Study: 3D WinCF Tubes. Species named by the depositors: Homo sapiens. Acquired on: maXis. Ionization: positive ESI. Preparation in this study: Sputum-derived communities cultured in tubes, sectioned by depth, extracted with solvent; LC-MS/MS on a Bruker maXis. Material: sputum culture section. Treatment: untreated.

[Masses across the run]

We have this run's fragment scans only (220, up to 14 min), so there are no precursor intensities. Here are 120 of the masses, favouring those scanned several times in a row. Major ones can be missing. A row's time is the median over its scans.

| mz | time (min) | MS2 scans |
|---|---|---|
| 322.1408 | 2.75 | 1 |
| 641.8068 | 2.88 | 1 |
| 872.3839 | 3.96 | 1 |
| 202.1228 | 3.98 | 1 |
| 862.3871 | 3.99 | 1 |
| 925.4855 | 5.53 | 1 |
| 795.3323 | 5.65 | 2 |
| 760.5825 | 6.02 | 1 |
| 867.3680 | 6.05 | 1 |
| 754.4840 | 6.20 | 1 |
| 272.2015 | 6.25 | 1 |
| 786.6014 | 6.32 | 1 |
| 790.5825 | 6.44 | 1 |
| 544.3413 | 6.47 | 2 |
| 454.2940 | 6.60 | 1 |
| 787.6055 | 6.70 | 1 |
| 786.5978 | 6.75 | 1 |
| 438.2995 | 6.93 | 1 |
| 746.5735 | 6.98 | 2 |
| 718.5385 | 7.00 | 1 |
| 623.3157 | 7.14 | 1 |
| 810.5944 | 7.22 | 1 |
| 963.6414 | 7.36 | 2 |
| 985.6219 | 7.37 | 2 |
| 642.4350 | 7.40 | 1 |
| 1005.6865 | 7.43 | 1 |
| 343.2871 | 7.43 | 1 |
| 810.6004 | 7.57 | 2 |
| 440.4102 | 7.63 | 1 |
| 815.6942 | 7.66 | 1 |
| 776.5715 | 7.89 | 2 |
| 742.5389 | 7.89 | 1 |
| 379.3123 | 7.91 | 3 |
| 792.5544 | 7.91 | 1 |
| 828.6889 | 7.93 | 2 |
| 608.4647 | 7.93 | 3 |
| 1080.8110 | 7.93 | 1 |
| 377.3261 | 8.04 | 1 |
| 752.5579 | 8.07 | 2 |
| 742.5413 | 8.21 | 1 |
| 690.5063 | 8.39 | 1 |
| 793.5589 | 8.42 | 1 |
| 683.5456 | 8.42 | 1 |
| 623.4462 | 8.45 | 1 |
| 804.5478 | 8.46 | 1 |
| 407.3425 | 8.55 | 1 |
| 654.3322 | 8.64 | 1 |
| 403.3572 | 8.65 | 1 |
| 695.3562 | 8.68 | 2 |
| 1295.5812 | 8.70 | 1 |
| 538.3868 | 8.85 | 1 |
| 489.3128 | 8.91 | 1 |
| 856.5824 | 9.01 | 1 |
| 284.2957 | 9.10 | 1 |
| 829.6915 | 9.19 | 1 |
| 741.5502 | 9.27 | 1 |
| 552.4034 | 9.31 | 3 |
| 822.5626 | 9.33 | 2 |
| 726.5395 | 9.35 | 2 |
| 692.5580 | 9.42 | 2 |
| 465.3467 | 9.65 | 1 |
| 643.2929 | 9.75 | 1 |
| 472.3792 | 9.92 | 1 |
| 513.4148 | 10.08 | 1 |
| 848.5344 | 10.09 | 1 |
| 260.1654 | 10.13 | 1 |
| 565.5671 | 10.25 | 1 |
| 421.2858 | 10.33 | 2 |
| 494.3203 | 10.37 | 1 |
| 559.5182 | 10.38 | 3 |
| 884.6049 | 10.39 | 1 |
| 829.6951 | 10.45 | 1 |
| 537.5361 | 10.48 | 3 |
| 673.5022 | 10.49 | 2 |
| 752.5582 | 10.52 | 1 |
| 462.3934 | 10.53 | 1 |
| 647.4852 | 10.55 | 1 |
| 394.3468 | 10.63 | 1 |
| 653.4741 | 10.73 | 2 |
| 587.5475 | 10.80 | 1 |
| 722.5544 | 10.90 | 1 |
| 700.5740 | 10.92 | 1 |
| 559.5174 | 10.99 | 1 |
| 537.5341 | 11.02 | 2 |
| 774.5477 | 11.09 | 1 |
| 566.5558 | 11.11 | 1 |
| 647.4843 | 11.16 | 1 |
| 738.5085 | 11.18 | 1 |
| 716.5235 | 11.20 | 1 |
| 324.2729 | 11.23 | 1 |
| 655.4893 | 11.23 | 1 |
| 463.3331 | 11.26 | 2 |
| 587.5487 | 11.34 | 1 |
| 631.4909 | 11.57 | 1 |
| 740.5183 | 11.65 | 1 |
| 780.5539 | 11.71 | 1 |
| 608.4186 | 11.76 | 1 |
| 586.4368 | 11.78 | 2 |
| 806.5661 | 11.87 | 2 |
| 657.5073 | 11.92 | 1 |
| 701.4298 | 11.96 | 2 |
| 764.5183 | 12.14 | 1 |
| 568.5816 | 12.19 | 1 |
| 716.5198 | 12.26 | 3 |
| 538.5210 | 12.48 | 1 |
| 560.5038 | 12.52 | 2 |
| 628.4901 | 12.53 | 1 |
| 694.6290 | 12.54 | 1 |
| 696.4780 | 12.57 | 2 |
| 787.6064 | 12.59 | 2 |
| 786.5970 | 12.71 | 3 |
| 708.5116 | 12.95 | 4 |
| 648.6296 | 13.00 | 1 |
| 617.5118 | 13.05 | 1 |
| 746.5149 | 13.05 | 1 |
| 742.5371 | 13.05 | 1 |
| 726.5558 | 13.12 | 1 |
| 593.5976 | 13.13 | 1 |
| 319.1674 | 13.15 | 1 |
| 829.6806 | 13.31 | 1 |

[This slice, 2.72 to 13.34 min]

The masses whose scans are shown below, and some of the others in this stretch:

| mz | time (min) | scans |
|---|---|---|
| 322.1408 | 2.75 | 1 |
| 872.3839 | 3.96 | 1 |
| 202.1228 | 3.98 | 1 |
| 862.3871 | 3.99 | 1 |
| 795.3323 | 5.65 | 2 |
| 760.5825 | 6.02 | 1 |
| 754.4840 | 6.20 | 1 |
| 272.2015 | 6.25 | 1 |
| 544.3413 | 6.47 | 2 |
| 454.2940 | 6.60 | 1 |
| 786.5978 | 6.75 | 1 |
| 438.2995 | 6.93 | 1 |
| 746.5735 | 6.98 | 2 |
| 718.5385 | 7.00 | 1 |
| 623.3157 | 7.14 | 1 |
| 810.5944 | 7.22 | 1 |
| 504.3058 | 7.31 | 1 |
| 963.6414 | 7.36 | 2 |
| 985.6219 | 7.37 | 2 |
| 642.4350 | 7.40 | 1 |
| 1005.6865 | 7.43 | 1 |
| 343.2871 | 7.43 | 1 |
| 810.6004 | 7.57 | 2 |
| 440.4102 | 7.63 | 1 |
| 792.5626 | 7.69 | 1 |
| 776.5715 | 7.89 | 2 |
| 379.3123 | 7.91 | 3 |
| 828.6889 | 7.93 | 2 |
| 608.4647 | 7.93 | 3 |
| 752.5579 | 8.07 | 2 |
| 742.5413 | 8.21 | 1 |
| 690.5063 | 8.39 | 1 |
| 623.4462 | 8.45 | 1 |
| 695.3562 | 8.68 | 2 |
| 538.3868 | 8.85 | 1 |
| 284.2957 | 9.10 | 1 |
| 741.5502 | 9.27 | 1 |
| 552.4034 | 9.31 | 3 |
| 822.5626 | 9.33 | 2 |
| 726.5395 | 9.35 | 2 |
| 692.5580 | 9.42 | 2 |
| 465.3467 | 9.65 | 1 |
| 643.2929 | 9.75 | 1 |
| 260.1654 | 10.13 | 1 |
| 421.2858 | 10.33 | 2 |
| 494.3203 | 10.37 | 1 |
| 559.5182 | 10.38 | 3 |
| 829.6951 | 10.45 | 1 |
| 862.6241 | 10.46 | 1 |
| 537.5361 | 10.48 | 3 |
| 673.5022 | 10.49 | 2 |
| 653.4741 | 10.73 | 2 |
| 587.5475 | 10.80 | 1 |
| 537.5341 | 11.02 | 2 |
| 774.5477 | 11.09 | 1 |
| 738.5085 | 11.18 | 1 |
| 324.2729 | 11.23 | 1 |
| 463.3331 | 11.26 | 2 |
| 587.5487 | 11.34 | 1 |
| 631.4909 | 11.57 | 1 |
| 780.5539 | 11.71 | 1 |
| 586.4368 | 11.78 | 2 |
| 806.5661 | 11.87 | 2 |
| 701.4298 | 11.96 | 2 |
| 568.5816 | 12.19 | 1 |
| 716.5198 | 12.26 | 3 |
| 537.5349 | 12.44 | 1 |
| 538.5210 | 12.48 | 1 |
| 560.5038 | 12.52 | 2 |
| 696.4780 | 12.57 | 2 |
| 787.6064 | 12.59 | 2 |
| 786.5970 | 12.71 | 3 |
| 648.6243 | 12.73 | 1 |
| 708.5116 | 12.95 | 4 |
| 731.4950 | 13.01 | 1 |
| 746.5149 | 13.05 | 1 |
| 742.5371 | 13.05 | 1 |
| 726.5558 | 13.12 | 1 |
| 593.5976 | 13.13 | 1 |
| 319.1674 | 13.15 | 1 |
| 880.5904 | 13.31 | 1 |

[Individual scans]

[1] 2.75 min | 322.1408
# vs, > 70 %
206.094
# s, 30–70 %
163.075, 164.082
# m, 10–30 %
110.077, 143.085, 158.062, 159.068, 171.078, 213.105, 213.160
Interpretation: Tentative composition C15H20N3O5+. This scan alone may not settle the call. Estimated probability 0.70.
Peak formulas, by exact mass:
- 143.085 C11H11+
- 163.075 C10H11O2+
- 164.082 C8H10N3O+

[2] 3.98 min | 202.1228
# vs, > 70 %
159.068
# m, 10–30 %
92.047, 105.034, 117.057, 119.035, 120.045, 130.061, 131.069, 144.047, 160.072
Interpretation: Likely formula C13H15NO ([M+H]+, ion C13H16NO+). Estimated probability 0.96.
Peak formulas, by exact mass:
- 105.034 C7H5O+ (loss of C6H11N)
- 120.045 C7H6NO+ (loss of C6H10)
Candidates for C13H15NO [M+H]+, with the chance of each:
- 2-butyl-1H-quinolin-4-one, CCCCc1cc(=O)c2ccccc2[nH]1, p=0.36
- 2-(2-methylpropyl)-1H-quinolin-4-one, CC(C)Cc1cc(=O)c2ccccc2[nH]1, p=0.04
- something else, p=0.60

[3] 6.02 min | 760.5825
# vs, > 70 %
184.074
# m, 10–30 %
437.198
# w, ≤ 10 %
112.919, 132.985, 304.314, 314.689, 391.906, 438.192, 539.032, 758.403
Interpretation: Lipid: PC 34:1 (C42H82NO8P, [M+H]+). Only the total of carbons and double bonds is known.

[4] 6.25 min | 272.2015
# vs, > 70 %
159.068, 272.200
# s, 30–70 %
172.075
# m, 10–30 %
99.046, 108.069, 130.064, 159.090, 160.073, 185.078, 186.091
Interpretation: Likely formula C18H25NO ([M+H]+, ion C18H26NO+).

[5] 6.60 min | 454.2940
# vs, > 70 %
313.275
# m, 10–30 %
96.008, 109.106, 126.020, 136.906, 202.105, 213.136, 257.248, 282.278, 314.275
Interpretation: Level 3: LPE 16:0 | C21H44NO7P | [M+H]+.
Peak formulas, by exact mass:
- 96.008 C4H2NO2+
- 202.105 C9H16NO4+
- 257.248 C16H33O2+
- 282.278 C18H36NO+
- 313.275 C19H37O3+

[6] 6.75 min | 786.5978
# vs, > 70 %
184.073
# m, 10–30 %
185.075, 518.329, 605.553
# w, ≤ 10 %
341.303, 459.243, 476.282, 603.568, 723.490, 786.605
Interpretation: Level 3: PC 36:2 | C44H84NO8P | [M+H]+.
Peak formulas, by exact mass:
- 341.303 C21H41O3+
- 603.568 C40H75O3+
- 605.553 C39H73O4+
- 786.605 C44H85NO8P+ precursor

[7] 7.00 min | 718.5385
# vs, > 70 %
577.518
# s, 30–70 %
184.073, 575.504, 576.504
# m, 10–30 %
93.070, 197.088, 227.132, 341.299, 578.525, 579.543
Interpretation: Composition C39H77NO8P+; not identified further. Estimated probability 0.98. Class: Glycerophospholipids.
Peak formulas, by exact mass:
- 93.070 C7H9+
- 575.504 C37H67O4+
- 577.518 C37H69O4+
- 578.525 C33H73NO4P+

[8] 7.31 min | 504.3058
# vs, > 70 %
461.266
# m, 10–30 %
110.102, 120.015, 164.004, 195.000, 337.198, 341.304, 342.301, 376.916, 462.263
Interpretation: Tentatively the lipid LPE 18:0 (C23H48NO7P, [M+Na]+).

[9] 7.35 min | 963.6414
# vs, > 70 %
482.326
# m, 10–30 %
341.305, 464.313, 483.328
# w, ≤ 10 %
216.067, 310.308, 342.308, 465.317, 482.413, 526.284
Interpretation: Elutes with scan 8, and the two masses fit one molecule, C23H48NO7P, as [M+Na]+ there and [2M+H]+ here. So this ion is probably C46H97N2O14P2+.

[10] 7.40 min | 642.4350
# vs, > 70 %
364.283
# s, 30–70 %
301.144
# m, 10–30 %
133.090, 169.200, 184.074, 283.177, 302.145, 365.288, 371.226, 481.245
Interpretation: No formula scored well. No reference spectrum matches.

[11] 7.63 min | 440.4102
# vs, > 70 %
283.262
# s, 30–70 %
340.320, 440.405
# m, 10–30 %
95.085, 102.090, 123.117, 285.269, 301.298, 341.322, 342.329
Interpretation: Tentative composition C27H54NO3+. Estimated probability 0.62.
Peak formulas, by exact mass:
- 95.085 C7H11+
- 123.117 C9H15+
- 283.262 C18H35O2+
- 340.320 C21H42NO2+
- 440.405 C27H54NO3+ precursor

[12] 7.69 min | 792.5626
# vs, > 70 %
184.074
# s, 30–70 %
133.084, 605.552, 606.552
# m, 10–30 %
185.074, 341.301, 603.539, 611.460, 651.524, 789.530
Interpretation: No formula scored well. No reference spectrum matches.

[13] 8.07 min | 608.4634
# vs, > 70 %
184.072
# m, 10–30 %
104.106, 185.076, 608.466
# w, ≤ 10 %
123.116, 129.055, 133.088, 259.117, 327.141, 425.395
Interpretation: Fragments are those of a lysophosphatidylcholine. Mass fits LPC 24:0, C32H66NO7P, as [M+H]+.
Peak formulas, by exact mass:
- 104.106 C5H14NO+
- 123.116 C9H15+
- 129.055 C6H9O3+
- 425.395 C27H53O3+
- 608.466 C32H67NO7P+ precursor

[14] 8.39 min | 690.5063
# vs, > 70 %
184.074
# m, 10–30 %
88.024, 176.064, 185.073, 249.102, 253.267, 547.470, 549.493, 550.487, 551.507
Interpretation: Tentative composition C37H73NO8P+. Estimated probability 0.84. Class: Glycerophospholipids.
Peak formulas, by exact mass:
- 547.470 C35H63O4+

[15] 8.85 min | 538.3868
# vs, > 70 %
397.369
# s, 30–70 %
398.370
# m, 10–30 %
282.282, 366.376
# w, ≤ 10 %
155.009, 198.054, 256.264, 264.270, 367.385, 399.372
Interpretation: Lipid: LPE 22:0 (C27H56NO7P, [M+H]+).
Peak formulas, by exact mass:
- 155.009 C3H8O5P+
- 256.264 C16H34NO+
- 397.369 C25H49O3+

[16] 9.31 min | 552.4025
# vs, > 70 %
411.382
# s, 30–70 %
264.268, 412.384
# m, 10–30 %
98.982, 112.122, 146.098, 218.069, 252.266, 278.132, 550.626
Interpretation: Level 3: LPE 23:0 | C28H58NO7P | [M+H]+.
Peak formulas, by exact mass:
- 252.266 C17H34N+
- 264.268 C18H34N+
- 411.382 C26H51O3+

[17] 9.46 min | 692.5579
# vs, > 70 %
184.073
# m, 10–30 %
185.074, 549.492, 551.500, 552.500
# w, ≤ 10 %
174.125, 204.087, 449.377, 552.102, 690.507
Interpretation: [M+H]+ of PC O-30:0, C38H78NO7P (rule-based lipid annotation). Only the total of carbons and double bonds is known.
Peak formulas, by exact mass:
- 449.377 C25H54O4P+
- 551.500 C35H67O4+
- 552.500 C34H66NO4+

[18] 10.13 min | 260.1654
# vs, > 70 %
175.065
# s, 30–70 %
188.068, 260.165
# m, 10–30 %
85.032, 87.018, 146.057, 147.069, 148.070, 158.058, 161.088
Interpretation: Composition C16H22NO2+; not identified further. Some main peaks are unassigned, so the spectrum may be mixed.

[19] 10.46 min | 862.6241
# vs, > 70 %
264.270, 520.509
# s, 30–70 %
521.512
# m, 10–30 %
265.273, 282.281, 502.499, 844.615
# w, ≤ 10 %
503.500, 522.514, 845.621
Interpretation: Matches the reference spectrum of Hex2Cer 18:1;O2/16:0: C46H87NO13, ion [M+H]+. Belongs to dihexosylceramide.
Peak formulas, by exact mass:
- 264.270 C18H34N+
- 282.281 C18H36NO+
- 502.499 C34H64NO+
- 520.509 C34H66NO2+
- 844.615 C46H86NO12+ (loss of H2O)

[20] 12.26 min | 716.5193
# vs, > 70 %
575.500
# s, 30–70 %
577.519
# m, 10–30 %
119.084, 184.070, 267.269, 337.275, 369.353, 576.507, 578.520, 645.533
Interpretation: Tentative composition C39H75NO8P+. Estimated probability 0.75. Class: Glycerophospholipids.
Peak formulas, by exact mass:
- 119.084 C9H11+
- 267.269 C18H35O+
- 369.353 C27H45+
- 575.500 C37H67O4+
- 576.507 C33H71NO4P+
- 577.519 C37H69O4+

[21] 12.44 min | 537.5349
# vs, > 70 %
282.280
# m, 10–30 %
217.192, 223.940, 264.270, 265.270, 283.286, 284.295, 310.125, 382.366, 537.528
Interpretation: Tentative composition C34H69N2O2+. This scan alone may not settle the call.

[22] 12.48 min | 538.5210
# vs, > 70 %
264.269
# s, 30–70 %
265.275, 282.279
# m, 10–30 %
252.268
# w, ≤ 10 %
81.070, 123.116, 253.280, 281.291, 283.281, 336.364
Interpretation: Level 3: Cer 18:1;O2/16:0 | C34H67NO3 | [M+H]+.
Peak formulas, by exact mass:
- 81.070 C6H9+
- 123.116 C9H15+
- 252.268 C17H34N+
- 264.269 C18H34N+
- 282.279 C18H36NO+
- 336.364 C23H46N+

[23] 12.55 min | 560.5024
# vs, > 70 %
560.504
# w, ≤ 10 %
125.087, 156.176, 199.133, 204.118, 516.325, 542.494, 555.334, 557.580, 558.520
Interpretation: Comes out with scan 22, and the two masses fit one molecule, C34H67NO3, as [M+H]+ there and [M+Na]+ here. The ion is then C34H67NNaO3+.

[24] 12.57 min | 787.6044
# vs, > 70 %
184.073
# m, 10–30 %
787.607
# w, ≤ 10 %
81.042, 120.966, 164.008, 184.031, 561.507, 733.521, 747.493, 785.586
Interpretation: Tentative composition C44H85NO8P+. What was isolated is the M+1 isotope of that ion. Estimated probability 0.59.

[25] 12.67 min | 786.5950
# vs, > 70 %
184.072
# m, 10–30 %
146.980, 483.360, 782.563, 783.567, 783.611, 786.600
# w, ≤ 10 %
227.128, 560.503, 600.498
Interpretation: Tentative composition C44H85NO8P+. Estimated probability 0.79. Class: Glycerophospholipids.
Peak formulas, by exact mass:
- 227.128 C12H19O4+
- 483.360 C28H52O4P+
- 560.503 C36H66NO3+
- 786.600 C44H85NO8P+ precursor

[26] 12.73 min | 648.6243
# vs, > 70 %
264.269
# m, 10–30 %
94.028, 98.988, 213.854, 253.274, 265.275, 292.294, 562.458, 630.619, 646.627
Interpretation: Likely the lipid Cer 42:2;O2 (C42H81NO3, [M+H]+). Estimated probability 0.75.
Peak formulas, by exact mass:
- 94.028 C5H4NO+
- 264.269 C18H34N+
- 630.619 C42H80NO2+ (loss of H2O)

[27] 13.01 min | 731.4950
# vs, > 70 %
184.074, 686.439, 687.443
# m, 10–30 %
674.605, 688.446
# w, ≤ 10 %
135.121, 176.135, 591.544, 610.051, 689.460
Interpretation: Neutral losses: C2H7N to 686.439. No formula scored well. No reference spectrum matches.

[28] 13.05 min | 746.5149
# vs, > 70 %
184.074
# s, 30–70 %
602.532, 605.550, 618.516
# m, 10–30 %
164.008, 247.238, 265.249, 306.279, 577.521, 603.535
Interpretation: Tentative composition C43H73NO7P+. Another ion of the same compound would help confirm this.

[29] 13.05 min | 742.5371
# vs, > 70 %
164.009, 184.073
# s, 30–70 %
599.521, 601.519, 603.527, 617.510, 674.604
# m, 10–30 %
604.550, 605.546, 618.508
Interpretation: Tentative composition C41H77NO8P+. Estimated probability 0.75.
Peak formulas, by exact mass:
- 164.009 C4H7NO4P+
- 601.519 C39H69O4+
- 605.546 C39H73O4+
- 617.510 C39H69O5+
- 618.508 C38H68NO5+

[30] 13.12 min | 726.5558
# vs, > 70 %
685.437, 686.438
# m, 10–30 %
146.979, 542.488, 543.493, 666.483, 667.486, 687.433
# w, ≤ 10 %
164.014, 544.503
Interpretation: No formula scored well. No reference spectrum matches.

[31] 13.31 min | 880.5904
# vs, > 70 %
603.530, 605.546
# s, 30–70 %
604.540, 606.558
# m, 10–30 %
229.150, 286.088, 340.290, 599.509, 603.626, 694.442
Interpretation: Tentative composition C45H87NO13P+. Estimated probability 0.58.
Peak formulas, by exact mass:
- 603.530 C39H71O4+
- 605.546 C39H73O4+
- 694.442 C31H69NO13P+

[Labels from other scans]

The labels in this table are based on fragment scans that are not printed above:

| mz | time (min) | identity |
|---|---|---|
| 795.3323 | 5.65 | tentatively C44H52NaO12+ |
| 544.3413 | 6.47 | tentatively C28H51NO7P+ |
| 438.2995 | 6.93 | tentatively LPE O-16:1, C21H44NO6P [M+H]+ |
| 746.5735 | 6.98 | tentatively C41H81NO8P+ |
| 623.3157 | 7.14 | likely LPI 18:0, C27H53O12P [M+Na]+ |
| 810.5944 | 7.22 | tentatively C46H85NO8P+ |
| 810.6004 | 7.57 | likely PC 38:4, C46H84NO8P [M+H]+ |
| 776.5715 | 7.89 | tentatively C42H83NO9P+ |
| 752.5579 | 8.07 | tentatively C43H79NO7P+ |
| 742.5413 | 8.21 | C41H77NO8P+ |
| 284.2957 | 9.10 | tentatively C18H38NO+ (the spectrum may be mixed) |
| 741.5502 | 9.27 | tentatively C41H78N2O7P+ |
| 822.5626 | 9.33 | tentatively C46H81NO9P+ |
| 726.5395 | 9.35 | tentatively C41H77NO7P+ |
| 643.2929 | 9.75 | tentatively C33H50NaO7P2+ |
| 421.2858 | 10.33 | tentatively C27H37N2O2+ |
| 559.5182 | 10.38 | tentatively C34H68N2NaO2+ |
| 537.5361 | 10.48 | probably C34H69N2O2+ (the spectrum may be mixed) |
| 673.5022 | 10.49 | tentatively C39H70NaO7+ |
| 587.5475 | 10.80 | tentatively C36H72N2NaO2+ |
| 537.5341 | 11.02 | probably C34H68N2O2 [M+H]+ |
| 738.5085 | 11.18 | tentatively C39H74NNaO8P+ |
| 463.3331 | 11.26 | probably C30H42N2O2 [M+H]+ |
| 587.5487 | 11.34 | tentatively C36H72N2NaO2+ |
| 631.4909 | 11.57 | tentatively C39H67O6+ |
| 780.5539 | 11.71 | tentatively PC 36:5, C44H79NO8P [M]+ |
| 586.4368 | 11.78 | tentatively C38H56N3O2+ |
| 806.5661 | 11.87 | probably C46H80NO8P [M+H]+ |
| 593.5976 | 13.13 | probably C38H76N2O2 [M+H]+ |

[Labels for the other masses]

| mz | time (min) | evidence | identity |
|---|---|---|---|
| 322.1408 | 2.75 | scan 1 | tentatively C15H20N3O5+ |
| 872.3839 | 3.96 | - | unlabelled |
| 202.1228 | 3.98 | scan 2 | probably C13H15NO [M+H]+ |
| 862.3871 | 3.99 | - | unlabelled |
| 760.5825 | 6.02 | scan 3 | PC 34:1, C42H82NO8P [M+H]+ |
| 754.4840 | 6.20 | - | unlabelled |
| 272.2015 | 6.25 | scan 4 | probably C18H25NO [M+H]+ |
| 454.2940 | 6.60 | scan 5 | LPE 16:0, C21H44NO7P [M+H]+ |
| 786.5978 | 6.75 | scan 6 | PC 36:2, C44H84NO8P [M+H]+ |
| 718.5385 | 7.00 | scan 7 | C39H77NO8P+ |
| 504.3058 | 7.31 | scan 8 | tentatively LPE 18:0, C23H48NO7P [M+Na]+ |
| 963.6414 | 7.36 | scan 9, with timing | probably [2M+H]+ of the molecule that gives 504.3058 (tentatively LPE 18:0) |
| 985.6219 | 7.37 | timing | probably [2M+Na]+ of the molecule that gives 504.3058 (tentatively LPE 18:0) |
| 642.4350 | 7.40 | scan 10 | unlabelled |
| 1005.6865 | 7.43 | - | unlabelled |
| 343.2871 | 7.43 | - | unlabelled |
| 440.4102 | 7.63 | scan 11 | tentatively C27H54NO3+ |
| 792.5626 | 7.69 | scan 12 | unlabelled |
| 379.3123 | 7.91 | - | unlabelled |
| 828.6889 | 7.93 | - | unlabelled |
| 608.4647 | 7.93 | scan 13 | LPC 24:0, C32H66NO7P [M+H]+ |
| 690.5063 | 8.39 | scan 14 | tentatively C37H73NO8P+ |
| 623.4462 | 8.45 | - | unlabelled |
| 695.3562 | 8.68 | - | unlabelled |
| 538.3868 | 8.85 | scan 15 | LPE 22:0, C27H56NO7P [M+H]+ |
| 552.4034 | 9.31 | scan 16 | LPE 23:0, C28H58NO7P [M+H]+ |
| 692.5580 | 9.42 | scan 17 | PC O-30:0, C38H78NO7P [M+H]+ |
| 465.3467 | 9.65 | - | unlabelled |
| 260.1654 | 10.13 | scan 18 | probably C16H22NO2+ (the spectrum may be mixed) |
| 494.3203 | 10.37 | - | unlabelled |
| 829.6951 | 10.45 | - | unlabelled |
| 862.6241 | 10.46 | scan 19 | putatively Hex2Cer 18:1;O2/16:0, C46H87NO13 [M+H]+ |
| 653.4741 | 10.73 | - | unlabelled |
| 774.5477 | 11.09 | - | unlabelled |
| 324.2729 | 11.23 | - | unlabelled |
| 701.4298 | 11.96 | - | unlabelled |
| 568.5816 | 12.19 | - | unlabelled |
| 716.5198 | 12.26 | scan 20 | tentatively C39H75NO8P+ |
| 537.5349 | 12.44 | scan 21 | tentatively C34H69N2O2+ |
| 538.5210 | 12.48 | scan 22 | Cer 18:1;O2/16:0, C34H67NO3 [M+H]+ |
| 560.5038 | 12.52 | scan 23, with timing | probably [M+Na]+ of the molecule that gives 538.5210 (Cer 18:1;O2/16:0) |
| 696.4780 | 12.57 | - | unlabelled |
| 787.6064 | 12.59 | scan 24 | perhaps an isotope peak of C44H85NO8P+ |
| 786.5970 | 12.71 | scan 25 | tentatively C44H85NO8P+ |
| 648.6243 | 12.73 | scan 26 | likely Cer 42:2;O2, C42H81NO3 [M+H]+ |
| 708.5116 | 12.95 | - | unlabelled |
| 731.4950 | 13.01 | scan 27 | unlabelled |
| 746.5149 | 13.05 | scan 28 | tentatively C43H73NO7P+ |
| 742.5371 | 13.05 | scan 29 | tentatively C41H77NO8P+ |
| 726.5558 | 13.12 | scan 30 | unlabelled |
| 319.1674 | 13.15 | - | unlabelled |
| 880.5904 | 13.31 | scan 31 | tentatively C45H87NO13P+ |

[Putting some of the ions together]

- At 7.31 min, 3 masses probably come from one molecule, tentatively LPE 18:0 (C23H48NO7P): 504.3058 [M+Na]+, 963.6414 [2M+H]+ and 985.6219 [2M+Na]+.
- At 12.48 min, 2 masses probably come from one molecule, Cer 18:1;O2/16:0 (C34H67NO3): 538.5210 [M+H]+ and 560.5038 [M+Na]+.